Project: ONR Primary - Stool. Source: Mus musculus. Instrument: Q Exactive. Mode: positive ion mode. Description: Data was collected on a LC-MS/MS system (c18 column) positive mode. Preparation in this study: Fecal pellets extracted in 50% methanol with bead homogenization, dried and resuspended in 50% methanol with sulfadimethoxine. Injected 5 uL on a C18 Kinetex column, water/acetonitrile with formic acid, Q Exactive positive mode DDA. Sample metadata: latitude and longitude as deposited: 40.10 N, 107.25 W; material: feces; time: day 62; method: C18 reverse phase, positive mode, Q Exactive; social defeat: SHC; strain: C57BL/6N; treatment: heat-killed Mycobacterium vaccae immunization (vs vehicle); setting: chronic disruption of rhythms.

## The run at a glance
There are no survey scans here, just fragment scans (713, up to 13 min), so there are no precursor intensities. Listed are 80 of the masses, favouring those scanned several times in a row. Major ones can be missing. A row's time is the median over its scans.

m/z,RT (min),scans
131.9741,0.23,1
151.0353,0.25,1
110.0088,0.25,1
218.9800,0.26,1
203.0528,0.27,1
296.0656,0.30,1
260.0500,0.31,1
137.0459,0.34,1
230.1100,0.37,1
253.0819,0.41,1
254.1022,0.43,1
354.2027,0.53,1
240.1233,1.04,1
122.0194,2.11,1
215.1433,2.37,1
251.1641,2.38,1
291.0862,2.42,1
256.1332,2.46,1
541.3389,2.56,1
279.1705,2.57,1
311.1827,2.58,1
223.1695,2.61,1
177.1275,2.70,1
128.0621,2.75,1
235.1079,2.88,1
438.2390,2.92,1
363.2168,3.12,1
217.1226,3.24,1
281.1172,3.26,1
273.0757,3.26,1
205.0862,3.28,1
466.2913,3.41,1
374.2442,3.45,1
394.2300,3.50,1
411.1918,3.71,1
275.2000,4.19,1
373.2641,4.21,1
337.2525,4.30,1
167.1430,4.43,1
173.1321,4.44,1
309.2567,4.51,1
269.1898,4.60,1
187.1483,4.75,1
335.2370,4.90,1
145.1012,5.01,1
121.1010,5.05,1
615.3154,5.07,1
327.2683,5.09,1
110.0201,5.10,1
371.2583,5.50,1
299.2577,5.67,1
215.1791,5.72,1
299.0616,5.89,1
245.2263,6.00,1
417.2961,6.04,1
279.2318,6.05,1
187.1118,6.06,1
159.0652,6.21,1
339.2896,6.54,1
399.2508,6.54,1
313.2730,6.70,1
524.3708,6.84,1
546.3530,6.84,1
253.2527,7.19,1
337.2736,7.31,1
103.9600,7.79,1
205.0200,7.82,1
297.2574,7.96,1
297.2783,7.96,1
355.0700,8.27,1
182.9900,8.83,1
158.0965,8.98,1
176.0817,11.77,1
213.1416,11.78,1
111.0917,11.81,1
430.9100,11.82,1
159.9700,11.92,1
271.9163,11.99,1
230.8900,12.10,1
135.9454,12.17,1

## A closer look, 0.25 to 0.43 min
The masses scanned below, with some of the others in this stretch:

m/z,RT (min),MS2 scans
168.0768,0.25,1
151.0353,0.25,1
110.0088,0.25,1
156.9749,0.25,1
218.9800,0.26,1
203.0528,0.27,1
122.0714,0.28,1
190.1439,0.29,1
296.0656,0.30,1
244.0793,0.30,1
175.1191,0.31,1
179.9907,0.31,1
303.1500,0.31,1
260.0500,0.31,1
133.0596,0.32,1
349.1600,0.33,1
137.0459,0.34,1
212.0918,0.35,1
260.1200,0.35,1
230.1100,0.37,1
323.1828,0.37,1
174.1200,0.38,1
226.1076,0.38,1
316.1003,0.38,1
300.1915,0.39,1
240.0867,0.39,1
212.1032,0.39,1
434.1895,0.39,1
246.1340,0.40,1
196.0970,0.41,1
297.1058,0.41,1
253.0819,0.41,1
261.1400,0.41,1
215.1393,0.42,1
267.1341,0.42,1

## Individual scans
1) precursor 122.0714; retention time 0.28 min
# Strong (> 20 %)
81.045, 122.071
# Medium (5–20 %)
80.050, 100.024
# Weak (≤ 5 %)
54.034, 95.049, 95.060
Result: Ion formula C6H8N3+; adduct and structure open. Estimated probability 1.00.
Annotated peaks: m/z 122.071 precursor; m/z 81.045 C4H5N2+; m/z 80.050 C5H6N+; m/z 54.034 C3H4N+

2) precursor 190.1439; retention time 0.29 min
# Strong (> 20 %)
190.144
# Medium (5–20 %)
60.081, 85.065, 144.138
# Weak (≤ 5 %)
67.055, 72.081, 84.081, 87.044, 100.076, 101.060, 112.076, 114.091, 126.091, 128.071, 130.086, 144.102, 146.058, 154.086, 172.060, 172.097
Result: Ion formula C9H20NO3+; adduct and structure open. Estimated probability 0.99.
Annotated peaks: m/z 190.144 precursor; m/z 144.138 C8H18NO+; m/z 144.102 C7H14NO2+; m/z 130.086 C6H12NO2+; m/z 126.091 C7H12NO+; m/z 112.076 C6H10NO+; m/z 101.060 C5H9O2+; m/z 100.076 C5H10NO+; m/z 87.044 C4H7O2+; m/z 85.065 C5H9O+; m/z 84.081 C5H10N+; m/z 72.081 C4H10N+; m/z 67.055 C5H7+; m/z 60.081 C3H10N+

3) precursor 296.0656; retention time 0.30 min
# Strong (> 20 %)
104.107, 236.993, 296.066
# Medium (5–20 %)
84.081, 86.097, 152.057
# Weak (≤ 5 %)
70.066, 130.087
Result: Glycero-3-phosphocholine, C[N+](C)(C)CCOP(=O)([O-])OCC(O)CO; C8H20NO6P, [M+K]+. No standard was run. Estimated probability 0.95. Likely class: Glycerophospholipids.
Ranked candidates for C8H20NO6P [M+K]+: Glycero-3-phosphocholine, C[N+](C)(C)CCOP(=O)([O-])OCC(O)CO 0.95; none of these 0.05
Annotated peaks: m/z 296.066 precursor; m/z 236.993 C5H11KO6P+ from *CCOP(=O)([O-])OCC(O)CO; m/z 104.107 C5H14NO+ choline; m/z 86.097 C5H12N+; m/z 84.081 C5H10N+

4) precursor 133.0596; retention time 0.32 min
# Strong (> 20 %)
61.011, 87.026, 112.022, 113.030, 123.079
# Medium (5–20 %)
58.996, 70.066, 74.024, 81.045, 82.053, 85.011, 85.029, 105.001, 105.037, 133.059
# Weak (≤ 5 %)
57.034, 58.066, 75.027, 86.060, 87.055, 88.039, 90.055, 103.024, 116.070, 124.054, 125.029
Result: Low-mass fragments fit 85.029 C4H5O2+, 81.045 C4H5N2+, 74.024 C2H4NO2+, 70.066 C4H8N+.

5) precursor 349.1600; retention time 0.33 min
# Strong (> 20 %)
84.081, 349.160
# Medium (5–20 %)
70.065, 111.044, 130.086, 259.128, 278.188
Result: Low-mass fragments fit 130.086 C6H12NO2+, 111.044 C6H7O2+, 84.081 C5H10N+, 70.065 C4H8N+.

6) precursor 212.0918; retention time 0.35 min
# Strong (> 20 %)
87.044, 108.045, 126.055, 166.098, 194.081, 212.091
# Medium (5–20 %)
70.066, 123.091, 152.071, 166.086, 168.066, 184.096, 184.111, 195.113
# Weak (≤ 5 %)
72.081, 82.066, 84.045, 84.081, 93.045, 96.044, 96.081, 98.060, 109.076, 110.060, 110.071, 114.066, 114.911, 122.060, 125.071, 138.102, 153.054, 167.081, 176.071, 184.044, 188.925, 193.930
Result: Ion C10H14NO4+, likely [M+H]+ of C10H13NO4; structure open. Estimated probability 0.79.
Ranked candidates for C10H13NO4 [M+H]+: 4-[2-formyl-5-(hydroxymethyl)pyrrol-1-yl]butanoic acid, O=Cc1ccc(CO)n1CCCC(=O)O 0.14; none of these 0.86
Annotated peaks: m/z 212.091 precursor; m/z 194.081 C10H12NO3+; m/z 168.066 C8H10NO3+; m/z 166.086 C9H12NO2+; m/z 152.071 C8H10NO2+; m/z 126.055 C6H8NO2+; m/z 108.045 C6H6NO+; m/z 96.044 C5H6NO+; m/z 87.044 C4H7O2+; m/z 84.081 C5H10N+; m/z 70.066 C4H8N+

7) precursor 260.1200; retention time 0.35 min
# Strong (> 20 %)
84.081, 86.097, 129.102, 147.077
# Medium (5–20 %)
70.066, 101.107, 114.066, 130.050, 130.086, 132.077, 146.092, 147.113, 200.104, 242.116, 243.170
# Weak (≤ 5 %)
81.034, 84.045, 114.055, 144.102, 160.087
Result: Low-mass fragments fit 147.113 C6H15N2O2+, 147.077 C5H11N2O3+, 146.092 C5H12N3O2+, 130.086 C6H12NO2+, 129.102 C6H13N2O+, 101.107 C5H13N2+, 70.066 C4H8N+.

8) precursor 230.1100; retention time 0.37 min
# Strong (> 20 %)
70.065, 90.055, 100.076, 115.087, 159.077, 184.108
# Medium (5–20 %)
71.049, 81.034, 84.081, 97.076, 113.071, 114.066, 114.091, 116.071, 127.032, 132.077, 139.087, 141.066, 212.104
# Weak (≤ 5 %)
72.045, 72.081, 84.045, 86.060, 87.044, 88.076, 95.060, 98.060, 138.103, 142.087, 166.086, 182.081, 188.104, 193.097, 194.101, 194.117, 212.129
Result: Low-mass fragments fit 116.071 C5H10NO2+, 115.087 C5H11N2O+, 100.076 C5H10NO+, 90.055 C3H8NO2+, 71.049 C4H7O+, 70.065 C4H8N+.

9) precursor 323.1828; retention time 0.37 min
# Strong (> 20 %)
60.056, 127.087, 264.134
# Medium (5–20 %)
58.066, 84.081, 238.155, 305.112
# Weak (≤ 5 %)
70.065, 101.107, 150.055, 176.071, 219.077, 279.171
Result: Best ion formula, uncertain: C14H23N6O3+. Estimated probability 0.58.
Annotated peaks: m/z 264.134 C13H18N3O3+; m/z 238.155 C12H20N3O2+; m/z 127.087 C6H11N2O+; m/z 84.081 C5H10N+; m/z 58.066 C3H8N+

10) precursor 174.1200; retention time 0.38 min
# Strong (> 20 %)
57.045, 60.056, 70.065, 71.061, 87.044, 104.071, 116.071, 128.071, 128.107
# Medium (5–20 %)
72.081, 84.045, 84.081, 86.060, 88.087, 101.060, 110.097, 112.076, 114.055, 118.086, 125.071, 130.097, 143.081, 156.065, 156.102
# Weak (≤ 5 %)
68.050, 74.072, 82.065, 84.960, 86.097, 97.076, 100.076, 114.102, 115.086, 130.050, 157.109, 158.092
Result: Unassigned.

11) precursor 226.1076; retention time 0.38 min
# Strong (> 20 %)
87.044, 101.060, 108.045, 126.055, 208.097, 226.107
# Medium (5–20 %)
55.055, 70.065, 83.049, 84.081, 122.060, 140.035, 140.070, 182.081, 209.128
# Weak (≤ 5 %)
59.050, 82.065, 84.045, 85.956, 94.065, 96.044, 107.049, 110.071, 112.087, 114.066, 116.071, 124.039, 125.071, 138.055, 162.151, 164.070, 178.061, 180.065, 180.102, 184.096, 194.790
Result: Ion C11H16NO4+, likely [M+H]+ of C11H15NO4; structure open. Estimated probability 0.83.
Annotated peaks: m/z 226.107 precursor; m/z 208.097 C11H14NO3+; m/z 182.081 C9H12NO3+; m/z 180.102 C10H14NO2+; m/z 180.065 C9H10NO3+; m/z 140.070 C7H10NO2+; m/z 140.035 C6H6NO3+; m/z 138.055 C7H8NO2+; m/z 126.055 C6H8NO2+; m/z 122.060 C7H8NO+; m/z 116.071 C5H10NO2+; m/z 108.045 C6H6NO+; m/z 101.060 C5H9O2+; m/z 96.044 C5H6NO+; m/z 87.044 C4H7O2+; m/z 84.081 C5H10N+; m/z 84.045 C4H6NO+; m/z 83.049 C5H7O+; m/z 70.065 C4H8N+; m/z 55.055 C4H7+

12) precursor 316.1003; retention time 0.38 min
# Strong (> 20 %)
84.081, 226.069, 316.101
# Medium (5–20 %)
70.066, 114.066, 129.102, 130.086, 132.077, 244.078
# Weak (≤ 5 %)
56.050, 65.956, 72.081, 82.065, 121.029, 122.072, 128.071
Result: [M+Na]+ of C11H19NO8, probably N-Acetylmuramic Acid, CC(=O)NC1C(O)OC(CO)C(O)C1OC(C)C(=O)O. Estimated probability 0.75.
Ranked candidates for C11H19NO8 [M+Na]+: N-Acetylmuramic Acid, CC(=O)NC1C(O)OC(CO)C(O)C1OC(C)C(=O)O 0.86; none of these 0.14
Annotated peaks: m/z 316.101 precursor; m/z 226.069 C8H13NNaO5+; m/z 130.086 C6H12NO2+; m/z 128.071 C6H10NO2+; m/z 122.072 C8H10O+•; m/z 121.029 C7H5O2+; m/z 84.081 C5H10N+; m/z 82.065 C5H8N+; m/z 72.081 C4H10N+; m/z 70.066 C4H8N+; m/z 56.050 C3H6N+

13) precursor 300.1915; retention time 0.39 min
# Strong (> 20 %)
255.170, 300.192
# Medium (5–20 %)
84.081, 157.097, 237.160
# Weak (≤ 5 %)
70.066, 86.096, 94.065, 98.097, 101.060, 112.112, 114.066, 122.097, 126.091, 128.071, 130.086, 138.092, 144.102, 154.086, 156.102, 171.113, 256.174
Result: Best ion formula, uncertain: C14H26N3O4+. A better scan would help confirm this. Estimated probability 0.70.
Annotated peaks: m/z 300.192 precursor; m/z 255.170 C13H23N2O3+; m/z 237.160 C13H21N2O2+; m/z 171.113 C8H15N2O2+; m/z 157.097 C7H13N2O2+; m/z 144.102 C7H14NO2+; m/z 126.091 C7H12NO+; m/z 114.066 C4H8N3O+; m/z 112.112 C7H14N+; m/z 84.081 C5H10N+

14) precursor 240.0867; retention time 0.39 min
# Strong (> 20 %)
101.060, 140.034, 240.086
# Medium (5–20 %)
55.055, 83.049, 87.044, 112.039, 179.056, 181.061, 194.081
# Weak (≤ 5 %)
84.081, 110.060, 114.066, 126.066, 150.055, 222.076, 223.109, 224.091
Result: Ion C11H14NO5+, likely [M+H]+ of C11H13NO5; structure open. Estimated probability 0.97.
Annotated peaks: m/z 240.086 precursor; m/z 194.081 C10H12NO3+; m/z 140.034 C6H6NO3+; m/z 112.039 C5H6NO2+; m/z 101.060 C5H9O2+; m/z 87.044 C4H7O2+; m/z 84.081 C5H10N+; m/z 83.049 C5H7O+; m/z 55.055 C4H7+

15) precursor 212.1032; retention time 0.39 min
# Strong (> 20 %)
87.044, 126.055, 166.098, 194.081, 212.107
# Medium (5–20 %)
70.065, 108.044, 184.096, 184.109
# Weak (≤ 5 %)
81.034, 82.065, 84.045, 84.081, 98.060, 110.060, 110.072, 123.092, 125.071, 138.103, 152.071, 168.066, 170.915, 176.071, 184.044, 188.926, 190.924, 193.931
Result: Mass differences fit CO to 184.109, CH2O2 to 166.098. Low-mass fragments fit 166.098 C8H12N3O+, 126.055 C6H8NO2+, 108.044 C6H6NO+, 87.044 C4H7O2+, 70.065 C4H8N+.

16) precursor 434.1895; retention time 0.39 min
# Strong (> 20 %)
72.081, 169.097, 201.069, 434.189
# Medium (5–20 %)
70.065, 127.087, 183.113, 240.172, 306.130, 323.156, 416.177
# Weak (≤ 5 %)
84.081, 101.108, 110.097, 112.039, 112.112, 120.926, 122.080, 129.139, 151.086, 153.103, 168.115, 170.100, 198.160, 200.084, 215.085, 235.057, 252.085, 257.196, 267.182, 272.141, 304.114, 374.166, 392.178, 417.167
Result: Ion C17H32N5O4S2+, likely [M+H]+ of C17H31N5O4S2; structure open. Estimated probability 0.87. Likely class: Carboxylic acids and derivatives.
Annotated peaks: m/z 434.189 precursor; m/z 392.178 C15H30N5O3S2+; m/z 306.130 C12H24N3O2S2+; m/z 240.172 C12H22N3O2+; m/z 235.057 C8H15N2O2S2+; m/z 198.160 C10H20N3O+; m/z 183.113 C9H15N2O2+; m/z 169.097 C8H13N2O2+; m/z 151.086 C8H11N2O+; m/z 129.139 C7H17N2+; m/z 127.087 C6H11N2O+; m/z 112.112 C7H14N+; m/z 112.039 C5H6NO2+; m/z 84.081 C5H10N+; m/z 72.081 C4H10N+; m/z 70.065 C4H8N+

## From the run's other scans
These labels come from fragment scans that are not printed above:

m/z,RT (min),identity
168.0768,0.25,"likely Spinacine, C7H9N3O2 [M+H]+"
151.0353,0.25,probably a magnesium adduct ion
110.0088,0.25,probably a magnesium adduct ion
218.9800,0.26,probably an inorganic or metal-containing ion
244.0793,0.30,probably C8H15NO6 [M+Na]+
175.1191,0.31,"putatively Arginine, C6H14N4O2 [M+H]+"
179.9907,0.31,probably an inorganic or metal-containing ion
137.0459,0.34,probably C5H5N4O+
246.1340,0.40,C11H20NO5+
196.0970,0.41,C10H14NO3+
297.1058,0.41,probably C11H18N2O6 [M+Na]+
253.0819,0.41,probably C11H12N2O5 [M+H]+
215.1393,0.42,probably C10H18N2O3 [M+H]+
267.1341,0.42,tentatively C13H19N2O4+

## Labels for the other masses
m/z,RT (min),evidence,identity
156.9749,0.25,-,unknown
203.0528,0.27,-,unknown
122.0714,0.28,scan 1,C6H8N3+
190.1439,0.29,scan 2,C9H20NO3+
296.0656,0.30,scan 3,"Glycero-3-phosphocholine, C8H20NO6P [M+K]+"
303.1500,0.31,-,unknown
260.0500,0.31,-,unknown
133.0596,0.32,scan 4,unknown
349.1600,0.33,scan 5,unknown
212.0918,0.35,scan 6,probably C10H13NO4 [M+H]+
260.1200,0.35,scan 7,unknown
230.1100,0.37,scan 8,unknown
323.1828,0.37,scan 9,tentatively C14H23N6O3+
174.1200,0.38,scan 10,unknown
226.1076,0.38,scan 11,probably C11H15NO4 [M+H]+
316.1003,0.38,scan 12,"likely N-Acetylmuramic Acid, C11H19NO8 [M+Na]+"
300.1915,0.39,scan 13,tentatively C14H26N3O4+
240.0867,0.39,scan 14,probably C11H13NO5 [M+H]+
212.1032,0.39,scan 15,unknown
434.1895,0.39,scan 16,probably C17H31N5O4S2 [M+H]+
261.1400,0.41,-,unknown